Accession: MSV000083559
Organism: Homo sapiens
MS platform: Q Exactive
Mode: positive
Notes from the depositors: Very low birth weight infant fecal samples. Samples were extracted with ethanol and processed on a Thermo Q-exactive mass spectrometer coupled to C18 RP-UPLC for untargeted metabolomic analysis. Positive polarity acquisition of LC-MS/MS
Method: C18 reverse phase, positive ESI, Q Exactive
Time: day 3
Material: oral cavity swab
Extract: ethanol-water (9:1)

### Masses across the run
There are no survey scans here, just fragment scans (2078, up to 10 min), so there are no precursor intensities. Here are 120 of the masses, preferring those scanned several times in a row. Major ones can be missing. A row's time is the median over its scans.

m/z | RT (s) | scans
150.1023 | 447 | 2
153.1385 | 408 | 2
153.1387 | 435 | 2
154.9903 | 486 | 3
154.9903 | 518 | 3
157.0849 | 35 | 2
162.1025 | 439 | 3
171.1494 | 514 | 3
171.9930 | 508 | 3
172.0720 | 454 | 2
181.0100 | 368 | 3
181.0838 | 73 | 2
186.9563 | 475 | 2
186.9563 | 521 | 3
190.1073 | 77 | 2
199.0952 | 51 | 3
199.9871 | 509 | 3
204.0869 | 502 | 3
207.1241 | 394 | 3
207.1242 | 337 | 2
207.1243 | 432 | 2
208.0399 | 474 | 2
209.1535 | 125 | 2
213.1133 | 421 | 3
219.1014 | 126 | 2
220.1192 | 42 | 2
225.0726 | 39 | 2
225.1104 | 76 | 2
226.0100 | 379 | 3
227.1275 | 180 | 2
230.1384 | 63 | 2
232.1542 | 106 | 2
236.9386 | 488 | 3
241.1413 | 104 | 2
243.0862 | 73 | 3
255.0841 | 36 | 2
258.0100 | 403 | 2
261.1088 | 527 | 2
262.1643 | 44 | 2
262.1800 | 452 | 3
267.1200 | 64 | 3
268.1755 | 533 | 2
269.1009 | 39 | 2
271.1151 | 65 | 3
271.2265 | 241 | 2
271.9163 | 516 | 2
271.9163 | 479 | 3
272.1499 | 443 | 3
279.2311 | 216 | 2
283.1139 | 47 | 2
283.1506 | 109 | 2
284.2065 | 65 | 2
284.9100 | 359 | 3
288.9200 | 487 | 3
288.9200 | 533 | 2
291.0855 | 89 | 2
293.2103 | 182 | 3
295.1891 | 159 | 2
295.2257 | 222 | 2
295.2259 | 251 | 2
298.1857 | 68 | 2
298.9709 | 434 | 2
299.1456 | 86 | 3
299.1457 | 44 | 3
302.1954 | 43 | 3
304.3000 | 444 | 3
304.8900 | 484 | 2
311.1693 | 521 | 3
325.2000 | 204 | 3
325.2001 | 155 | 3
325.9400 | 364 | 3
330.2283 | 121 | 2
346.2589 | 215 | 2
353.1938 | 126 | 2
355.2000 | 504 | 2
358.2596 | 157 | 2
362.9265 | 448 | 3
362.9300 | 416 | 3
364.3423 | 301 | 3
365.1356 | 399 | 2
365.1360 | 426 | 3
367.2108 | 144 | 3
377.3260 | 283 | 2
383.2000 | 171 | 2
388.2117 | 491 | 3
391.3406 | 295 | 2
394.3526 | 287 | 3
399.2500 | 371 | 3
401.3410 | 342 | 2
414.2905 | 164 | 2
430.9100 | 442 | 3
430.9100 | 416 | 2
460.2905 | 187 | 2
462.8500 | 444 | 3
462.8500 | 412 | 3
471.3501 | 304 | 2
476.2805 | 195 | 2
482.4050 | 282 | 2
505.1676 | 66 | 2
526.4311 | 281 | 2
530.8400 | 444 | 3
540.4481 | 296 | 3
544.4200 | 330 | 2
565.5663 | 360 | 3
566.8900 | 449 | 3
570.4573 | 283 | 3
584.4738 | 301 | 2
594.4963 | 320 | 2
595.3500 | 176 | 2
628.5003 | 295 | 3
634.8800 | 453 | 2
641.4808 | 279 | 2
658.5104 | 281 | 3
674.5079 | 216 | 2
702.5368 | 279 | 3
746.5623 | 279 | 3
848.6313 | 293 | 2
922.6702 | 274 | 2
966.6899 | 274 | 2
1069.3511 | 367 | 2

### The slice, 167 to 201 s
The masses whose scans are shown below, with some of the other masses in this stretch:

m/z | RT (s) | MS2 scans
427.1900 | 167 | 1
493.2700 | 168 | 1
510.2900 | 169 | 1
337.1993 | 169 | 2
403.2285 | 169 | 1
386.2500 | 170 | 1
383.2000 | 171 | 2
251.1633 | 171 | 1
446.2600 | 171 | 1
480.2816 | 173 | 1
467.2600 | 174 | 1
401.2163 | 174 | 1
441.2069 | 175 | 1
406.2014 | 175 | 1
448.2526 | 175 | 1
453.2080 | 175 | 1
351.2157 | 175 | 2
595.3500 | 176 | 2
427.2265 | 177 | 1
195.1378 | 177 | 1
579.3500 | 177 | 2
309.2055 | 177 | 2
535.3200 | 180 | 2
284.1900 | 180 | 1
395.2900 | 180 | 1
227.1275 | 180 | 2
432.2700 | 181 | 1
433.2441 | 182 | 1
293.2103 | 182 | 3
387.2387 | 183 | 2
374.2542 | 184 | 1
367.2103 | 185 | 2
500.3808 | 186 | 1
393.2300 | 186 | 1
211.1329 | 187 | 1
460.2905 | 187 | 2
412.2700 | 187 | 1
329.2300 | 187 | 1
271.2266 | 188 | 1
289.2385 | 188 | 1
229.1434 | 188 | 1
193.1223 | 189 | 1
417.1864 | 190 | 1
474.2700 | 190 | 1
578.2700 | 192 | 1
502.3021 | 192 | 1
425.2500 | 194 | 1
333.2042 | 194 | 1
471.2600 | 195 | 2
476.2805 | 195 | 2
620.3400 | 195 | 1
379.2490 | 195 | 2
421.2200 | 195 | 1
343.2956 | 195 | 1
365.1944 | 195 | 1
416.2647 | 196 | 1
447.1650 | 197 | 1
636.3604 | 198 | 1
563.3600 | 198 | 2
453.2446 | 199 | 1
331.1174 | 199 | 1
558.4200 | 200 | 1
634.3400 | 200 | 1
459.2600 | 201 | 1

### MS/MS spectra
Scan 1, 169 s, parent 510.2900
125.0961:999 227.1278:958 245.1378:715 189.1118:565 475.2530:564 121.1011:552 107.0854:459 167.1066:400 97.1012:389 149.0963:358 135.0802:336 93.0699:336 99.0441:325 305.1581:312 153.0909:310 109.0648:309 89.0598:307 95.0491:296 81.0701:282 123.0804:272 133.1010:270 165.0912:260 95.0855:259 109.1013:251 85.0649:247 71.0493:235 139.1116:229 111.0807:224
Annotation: Fragments: 245.1378 C12H21O5+, 227.1278 C12H19O4+, 189.1118 C9H17O4+, 125.0961 C8H13O+. Likely formula C23H40O11 ([M+NH4]+, ion C23H44NO11+).

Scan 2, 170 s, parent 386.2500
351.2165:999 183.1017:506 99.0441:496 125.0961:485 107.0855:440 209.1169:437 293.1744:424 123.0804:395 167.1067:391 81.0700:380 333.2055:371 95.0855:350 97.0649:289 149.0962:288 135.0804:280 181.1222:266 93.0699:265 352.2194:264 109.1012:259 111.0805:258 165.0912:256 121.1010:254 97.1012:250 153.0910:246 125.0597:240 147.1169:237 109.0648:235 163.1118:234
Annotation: Fragment formulas: 351.2165 C20H31O5+, 209.1169 C12H17O3+, 183.1017 C10H15O3+, 125.0961 C8H13O+, 107.0855 C8H11+, 99.0441 C5H7O2+. Likely formula C20H32O6 ([M+NH4]+, ion C20H36NO6+).

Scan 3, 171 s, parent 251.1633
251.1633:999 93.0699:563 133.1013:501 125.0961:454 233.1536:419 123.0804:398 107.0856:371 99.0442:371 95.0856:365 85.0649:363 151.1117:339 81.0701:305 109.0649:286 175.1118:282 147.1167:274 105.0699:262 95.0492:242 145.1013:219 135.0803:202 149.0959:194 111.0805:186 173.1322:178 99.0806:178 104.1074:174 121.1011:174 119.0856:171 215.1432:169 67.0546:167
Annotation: Assigned ions: 233.1536 C15H21O2+, 133.1013 C10H13+, 125.0961 C8H13O+, 93.0699 C7H9+. The ion is C15H23O3+.

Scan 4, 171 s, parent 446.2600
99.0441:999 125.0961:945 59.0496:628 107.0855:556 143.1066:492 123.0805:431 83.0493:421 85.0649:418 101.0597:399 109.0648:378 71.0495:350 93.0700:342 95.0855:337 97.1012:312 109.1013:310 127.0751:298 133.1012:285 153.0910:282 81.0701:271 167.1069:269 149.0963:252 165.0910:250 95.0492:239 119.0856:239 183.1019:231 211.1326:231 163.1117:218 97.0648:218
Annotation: By mass alone: 107.0855 C8H11+, 95.0855 C7H11+, 93.0700 C7H9+, 71.0495 C4H7O+, 59.0496 C3H7O+. Formula candidates: C18H40NO11+, score 0.09. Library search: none.

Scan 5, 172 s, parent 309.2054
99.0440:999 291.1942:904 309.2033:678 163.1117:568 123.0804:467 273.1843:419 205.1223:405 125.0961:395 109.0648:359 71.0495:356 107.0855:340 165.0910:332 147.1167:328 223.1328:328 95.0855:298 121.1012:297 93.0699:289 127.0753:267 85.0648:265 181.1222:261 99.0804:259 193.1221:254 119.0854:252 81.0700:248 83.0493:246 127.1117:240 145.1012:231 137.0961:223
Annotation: Assigned ions: 291.1942 C18H27O3+, 163.1117 C11H15O+, 99.0440 C5H7O2+. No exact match. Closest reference: FA 18:3;O2 ([M+H-H2O]+ 293.2111), shifted by +15.9949 (+O). That gives C18H29O4+. The scaffold is a hypothesis.

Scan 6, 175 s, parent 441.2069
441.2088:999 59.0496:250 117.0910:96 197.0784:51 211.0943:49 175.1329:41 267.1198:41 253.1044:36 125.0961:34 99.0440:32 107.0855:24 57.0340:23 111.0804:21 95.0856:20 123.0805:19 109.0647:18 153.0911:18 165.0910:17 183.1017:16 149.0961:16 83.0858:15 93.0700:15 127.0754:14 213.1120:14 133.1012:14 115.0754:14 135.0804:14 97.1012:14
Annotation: Fragments: 211.0943 C9H16NaO4+, 197.0784 C8H14NaO4+, 117.0910 C6H13O2+, 59.0496 C3H7O+. Likely formula C20H34O9 ([M+Na]+, ion C20H34NaO9+).

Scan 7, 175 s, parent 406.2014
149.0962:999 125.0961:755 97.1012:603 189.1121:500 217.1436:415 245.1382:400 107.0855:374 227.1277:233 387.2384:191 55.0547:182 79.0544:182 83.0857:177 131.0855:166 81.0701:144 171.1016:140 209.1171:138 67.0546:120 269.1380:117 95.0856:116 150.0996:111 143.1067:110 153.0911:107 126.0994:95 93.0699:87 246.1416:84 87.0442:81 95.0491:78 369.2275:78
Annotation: Assigned product ions: 245.1382 C12H21O5+, 217.1436 C11H21O4+, 189.1121 C9H17O4+, 149.0962 C10H13O+, 125.0961 C8H13O+, 97.1012 C7H13+. Formula only (level 4): ion C22H29FNO5+; adduct uncertain.

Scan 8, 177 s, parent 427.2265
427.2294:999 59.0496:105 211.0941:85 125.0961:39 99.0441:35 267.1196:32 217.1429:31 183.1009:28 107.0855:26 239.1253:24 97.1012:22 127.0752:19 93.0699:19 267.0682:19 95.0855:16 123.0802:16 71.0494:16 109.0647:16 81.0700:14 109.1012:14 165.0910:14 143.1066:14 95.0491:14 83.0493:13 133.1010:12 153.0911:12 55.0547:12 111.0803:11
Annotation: Assigned product ions: 211.0941 C9H16NaO4+, 125.0961 C8H13O+, 99.0441 C5H7O2+, 59.0496 C3H7O+. Likely formula C20H36O8 ([M+Na]+, ion C20H36NaO8+).

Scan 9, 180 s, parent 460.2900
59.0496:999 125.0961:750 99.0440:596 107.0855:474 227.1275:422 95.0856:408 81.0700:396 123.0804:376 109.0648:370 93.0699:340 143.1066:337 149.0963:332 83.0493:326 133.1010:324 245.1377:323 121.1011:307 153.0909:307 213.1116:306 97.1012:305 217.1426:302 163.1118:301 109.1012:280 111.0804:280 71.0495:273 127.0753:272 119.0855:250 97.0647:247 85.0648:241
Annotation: Assigned product ions: 227.1275 C12H19O4+, 125.0961 C8H13O+, 107.0855 C8H11+, 99.0440 C5H7O2+, 95.0856 C7H11+, 59.0496 C3H7O+. Likely formula C23H38O8 ([M+NH4]+, ion C23H42NO8+).

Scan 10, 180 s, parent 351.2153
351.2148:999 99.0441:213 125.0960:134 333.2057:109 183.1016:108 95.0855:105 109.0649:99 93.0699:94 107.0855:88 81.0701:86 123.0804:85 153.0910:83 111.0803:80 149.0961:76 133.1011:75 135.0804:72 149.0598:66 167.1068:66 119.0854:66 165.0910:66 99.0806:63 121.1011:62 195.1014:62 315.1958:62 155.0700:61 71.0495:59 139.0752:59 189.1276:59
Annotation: Assigned product ions: 333.2057 C20H29O4+, 183.1016 C10H15O3+, 125.0960 C8H13O+, 109.0649 C7H9O+, 99.0441 C5H7O2+, 95.0855 C7H11+. The ion is C20H31O5+.

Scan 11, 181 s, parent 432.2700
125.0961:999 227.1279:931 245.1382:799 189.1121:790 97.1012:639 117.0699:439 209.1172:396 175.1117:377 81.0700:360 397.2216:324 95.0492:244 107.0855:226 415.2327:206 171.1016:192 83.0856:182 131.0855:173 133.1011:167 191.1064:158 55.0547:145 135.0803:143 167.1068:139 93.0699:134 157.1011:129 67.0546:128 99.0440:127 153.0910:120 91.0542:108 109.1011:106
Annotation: By mass alone: 117.0699 C9H9+, 107.0855 C8H11+, 97.1012 C7H13+, 83.0856 C6H11+, 81.0700 C6H9+. Formula candidates: C20H38N3O7+, score 0.13. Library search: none.

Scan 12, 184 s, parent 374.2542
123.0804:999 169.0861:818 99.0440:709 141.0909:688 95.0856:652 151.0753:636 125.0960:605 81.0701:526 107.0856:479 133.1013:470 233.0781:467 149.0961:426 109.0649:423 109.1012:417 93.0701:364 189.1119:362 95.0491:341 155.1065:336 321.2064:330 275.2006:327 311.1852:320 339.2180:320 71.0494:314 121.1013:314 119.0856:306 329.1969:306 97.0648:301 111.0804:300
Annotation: Assigned ions: 169.0861 C9H13O3+, 141.0909 C8H13O2+, 123.0804 C8H11O+, 99.0440 C5H7O2+. Likely formula C19H32O6 ([M+NH4]+, ion C19H36NO6+).

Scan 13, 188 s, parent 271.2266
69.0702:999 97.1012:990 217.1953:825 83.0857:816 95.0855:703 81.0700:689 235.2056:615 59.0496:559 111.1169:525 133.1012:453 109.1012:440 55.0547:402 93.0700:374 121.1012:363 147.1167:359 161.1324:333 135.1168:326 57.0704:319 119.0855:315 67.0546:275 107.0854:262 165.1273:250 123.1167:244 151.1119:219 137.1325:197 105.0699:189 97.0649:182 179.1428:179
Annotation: Assigned ions: 217.1953 C16H25+, 97.1012 C7H13+, 95.0855 C7H11+, 83.0857 C6H11+, 81.0700 C6H9+, 69.0702 C5H9+. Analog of 16-hydroxypalmitic acid (O=C(O)CCCCCCCCCCCCCCCO); mass difference -2.0157, -H2. So [M+H]+ of C16H30O3. Reads as two fewer hydrogens (one more ring or double bond). The scaffold is a hypothesis.

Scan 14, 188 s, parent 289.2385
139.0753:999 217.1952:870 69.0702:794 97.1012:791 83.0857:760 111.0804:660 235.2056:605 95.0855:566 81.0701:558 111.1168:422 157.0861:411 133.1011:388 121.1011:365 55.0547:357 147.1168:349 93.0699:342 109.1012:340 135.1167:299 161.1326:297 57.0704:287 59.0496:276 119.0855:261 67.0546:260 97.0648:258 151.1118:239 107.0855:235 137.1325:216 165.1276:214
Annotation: Peaks explained: 217.1952 C16H25+, 139.0753 C8H11O2+, 97.1012 C7H13+, 69.0702 C5H9+. Likely formula C16H32O4 ([M+H]+, ion C16H33O4+). Likely class: Fatty Acyls.
Chance of each structure for C16H32O4 [M+H]+:
- 10,16-dihydroxyhexadecanoic acid, O=C(O)CCCCCCCCC(O)CCCCCCO (0.13)
- 9,16-dihydroxy-palmitic acid, O=C(O)CCCCCCCC(O)CCCCCCCO (0.05)
- 11,16-dihydroxyhexadecanoic acid, O=C(O)CCCCCCCCCC(O)CCCCCO (0.03)
- none of these (0.79)

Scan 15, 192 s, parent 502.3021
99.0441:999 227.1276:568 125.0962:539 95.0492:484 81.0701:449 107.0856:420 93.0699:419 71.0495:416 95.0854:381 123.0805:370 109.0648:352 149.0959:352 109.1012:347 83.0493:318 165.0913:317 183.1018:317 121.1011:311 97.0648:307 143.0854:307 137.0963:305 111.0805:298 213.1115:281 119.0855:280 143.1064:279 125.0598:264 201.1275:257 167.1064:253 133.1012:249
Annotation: By mass alone: 107.0856 C8H11+, 95.0854 C7H11+, 93.0699 C7H9+, 81.0701 C6H9+, 71.0495 C4H7O+. Formula candidates: C25H44NO9+, score 0.29. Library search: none.

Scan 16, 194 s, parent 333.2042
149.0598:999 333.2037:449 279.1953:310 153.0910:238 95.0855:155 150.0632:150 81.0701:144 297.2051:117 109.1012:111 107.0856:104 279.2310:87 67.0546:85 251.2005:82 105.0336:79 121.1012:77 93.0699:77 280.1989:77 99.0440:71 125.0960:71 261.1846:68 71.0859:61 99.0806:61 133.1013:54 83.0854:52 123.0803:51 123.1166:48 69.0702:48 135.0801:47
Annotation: The ion is C18H30NaO4+. Another ion of the same compound would help confirm this.

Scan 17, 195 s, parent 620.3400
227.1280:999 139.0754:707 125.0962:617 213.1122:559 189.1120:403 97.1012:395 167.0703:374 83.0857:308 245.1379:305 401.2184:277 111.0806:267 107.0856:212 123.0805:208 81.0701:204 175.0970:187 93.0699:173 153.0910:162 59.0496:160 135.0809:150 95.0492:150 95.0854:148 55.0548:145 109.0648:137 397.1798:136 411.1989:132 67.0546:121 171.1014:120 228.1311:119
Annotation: By mass alone: 107.0856 C8H11+, 97.1012 C7H13+, 93.0699 C7H9+, 83.0857 C6H11+, 81.0701 C6H9+. Formula: undetermined. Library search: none.

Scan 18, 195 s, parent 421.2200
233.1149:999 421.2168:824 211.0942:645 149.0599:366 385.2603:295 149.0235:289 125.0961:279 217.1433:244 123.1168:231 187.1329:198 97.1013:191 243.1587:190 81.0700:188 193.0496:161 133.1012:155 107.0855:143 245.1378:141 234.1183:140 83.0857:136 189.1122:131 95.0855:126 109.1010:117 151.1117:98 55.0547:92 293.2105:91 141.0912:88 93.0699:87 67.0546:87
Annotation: Peaks explained: 233.1149 C12H18NaO3+, 217.1433 C11H21O4+, 211.0942 C9H16NaO4+, 149.0599 C9H9O2+, 149.0235 C8H5O3+, 125.0961 C8H13O+. Likely formula C21H34O7 ([M+Na]+, ion C21H34NaO7+).

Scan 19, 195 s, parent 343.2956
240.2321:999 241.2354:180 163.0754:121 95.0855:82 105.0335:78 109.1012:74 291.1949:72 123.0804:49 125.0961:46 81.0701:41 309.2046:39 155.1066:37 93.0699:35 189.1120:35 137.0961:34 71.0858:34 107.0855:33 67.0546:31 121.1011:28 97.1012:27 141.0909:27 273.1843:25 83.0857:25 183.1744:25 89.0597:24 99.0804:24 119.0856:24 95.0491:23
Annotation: Assigned product ions: 240.2321 C15H30NO+, 163.0754 C10H11O2+, 105.0335 C7H5O+, 95.0855 C7H11+. The ion is C19H39N2O3+. Likely class: Carboxylic acids and derivatives.

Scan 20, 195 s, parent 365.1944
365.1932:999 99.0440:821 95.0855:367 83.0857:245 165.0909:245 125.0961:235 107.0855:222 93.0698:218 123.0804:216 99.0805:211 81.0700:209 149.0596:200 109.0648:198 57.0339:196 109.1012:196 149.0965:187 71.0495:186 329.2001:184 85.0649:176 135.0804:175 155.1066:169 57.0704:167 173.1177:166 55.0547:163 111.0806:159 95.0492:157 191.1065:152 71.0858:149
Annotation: Ion formula probably C18H30NaO6+. A better scan would help confirm this.

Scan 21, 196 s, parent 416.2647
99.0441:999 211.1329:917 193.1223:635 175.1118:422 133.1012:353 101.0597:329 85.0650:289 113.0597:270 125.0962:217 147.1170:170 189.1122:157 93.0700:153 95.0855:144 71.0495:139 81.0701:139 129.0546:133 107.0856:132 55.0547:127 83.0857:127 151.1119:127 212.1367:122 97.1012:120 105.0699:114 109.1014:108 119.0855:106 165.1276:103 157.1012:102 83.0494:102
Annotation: Elutes with scan 18, and together they fit one molecule, C21H34O7, as [M+Na]+ there and [M+NH4]+ here. So this ion is probably C21H38NO7+.

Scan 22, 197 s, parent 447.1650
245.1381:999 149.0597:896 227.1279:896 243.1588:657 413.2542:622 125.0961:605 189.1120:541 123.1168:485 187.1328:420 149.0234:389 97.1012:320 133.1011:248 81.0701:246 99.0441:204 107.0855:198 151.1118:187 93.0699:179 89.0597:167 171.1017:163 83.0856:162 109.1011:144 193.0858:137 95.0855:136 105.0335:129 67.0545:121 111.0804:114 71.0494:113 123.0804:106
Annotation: The ion is C23H27O9+. Another ion of the same compound would help confirm this.

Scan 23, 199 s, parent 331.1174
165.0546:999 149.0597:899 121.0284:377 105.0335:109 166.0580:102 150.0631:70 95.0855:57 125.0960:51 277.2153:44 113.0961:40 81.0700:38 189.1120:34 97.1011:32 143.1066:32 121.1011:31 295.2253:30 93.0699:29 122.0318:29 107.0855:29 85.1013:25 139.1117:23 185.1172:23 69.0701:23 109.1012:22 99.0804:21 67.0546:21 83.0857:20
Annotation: Fragments: 165.0546 C9H9O3+, 149.0597 C9H9O2+, 121.0284 C7H5O2+, 105.0335 C7H5O+. Likely formula C18H18O6 ([M+H]+, ion C18H19O6+). Likely class: Benzene and substituted derivatives.
Chance of each structure for C18H18O6 [M+H]+:
- O=C(OCCOCCOC(=O)c1ccc(O)cc1)c1ccccc1 (in silico) (0.15)
- O=C(OCCOCCOC(=O)c1ccccc1O)c1ccccc1 (in silico) (0.03)
- none of these (0.82)

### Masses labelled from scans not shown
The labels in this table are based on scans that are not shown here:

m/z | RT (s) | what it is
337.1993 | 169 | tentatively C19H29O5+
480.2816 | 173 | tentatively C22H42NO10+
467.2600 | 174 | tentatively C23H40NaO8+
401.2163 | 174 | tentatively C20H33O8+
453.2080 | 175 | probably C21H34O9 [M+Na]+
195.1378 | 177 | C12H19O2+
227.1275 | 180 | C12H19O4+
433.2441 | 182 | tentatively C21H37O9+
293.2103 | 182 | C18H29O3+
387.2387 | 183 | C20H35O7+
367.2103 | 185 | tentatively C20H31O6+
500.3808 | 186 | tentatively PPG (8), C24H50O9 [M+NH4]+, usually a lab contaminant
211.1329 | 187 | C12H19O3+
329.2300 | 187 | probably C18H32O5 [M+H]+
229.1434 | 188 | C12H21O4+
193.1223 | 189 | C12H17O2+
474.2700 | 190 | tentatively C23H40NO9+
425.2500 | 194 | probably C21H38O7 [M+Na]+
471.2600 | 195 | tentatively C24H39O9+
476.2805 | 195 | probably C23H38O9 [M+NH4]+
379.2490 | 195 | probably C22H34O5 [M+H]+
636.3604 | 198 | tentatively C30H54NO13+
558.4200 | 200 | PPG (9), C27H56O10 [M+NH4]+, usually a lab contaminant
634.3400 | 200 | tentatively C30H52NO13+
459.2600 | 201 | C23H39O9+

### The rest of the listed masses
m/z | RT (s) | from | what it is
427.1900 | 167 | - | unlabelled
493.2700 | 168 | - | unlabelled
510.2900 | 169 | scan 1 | probably C23H40O11 [M+NH4]+
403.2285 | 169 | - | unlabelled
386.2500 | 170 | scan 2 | probably C20H32O6 [M+NH4]+
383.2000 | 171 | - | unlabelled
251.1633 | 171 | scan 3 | C15H23O3+
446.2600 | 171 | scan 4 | unlabelled
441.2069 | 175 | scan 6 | probably C20H34O9 [M+Na]+
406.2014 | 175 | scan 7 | C22H29FNO5+
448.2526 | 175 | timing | probably [M+NH4]+ of the molecule that gives 453.2080 (C21H34O9)
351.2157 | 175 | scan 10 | C20H31O5+
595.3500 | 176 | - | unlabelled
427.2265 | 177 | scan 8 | probably C20H36O8 [M+Na]+
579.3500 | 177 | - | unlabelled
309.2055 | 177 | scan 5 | C18H29O4+
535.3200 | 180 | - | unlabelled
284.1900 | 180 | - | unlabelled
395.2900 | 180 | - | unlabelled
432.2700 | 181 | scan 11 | unlabelled
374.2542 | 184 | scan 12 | probably C19H32O6 [M+NH4]+
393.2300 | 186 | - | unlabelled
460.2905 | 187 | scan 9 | probably C23H38O8 [M+NH4]+
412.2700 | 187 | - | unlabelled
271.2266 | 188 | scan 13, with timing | probably [M+H-H2O]+ of the molecule that gives 289.2385 (C16H32O4)
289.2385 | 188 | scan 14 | probably C16H32O4 [M+H]+
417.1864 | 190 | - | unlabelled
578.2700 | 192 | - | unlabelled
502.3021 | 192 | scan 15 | unlabelled
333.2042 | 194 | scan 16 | probably C18H30NaO4+
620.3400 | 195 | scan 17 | unlabelled
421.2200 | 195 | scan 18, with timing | probably [M+Na]+ of the molecule that gives 416.2647 (C21H34O7)
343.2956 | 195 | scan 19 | C19H39N2O3+
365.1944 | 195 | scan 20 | tentatively C18H30NaO6+
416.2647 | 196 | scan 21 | probably C21H34O7 [M+NH4]+
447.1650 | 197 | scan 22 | probably C23H27O9+
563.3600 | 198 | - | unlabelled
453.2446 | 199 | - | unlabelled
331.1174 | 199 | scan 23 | probably C18H18O6 [M+H]+

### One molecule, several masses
- At 175 s, 2 masses probably come from one molecule, C21H34O9: 453.2080 [M+Na]+ and 448.2526 [M+NH4]+.
- At 188 s, 2 masses probably come from one molecule, C16H32O4: 289.2385 [M+H]+ and 271.2266 [M+H-H2O]+.
- At 196 s, 2 masses probably come from one molecule, C21H34O7: 416.2647 [M+NH4]+ and 421.2200 [M+Na]+.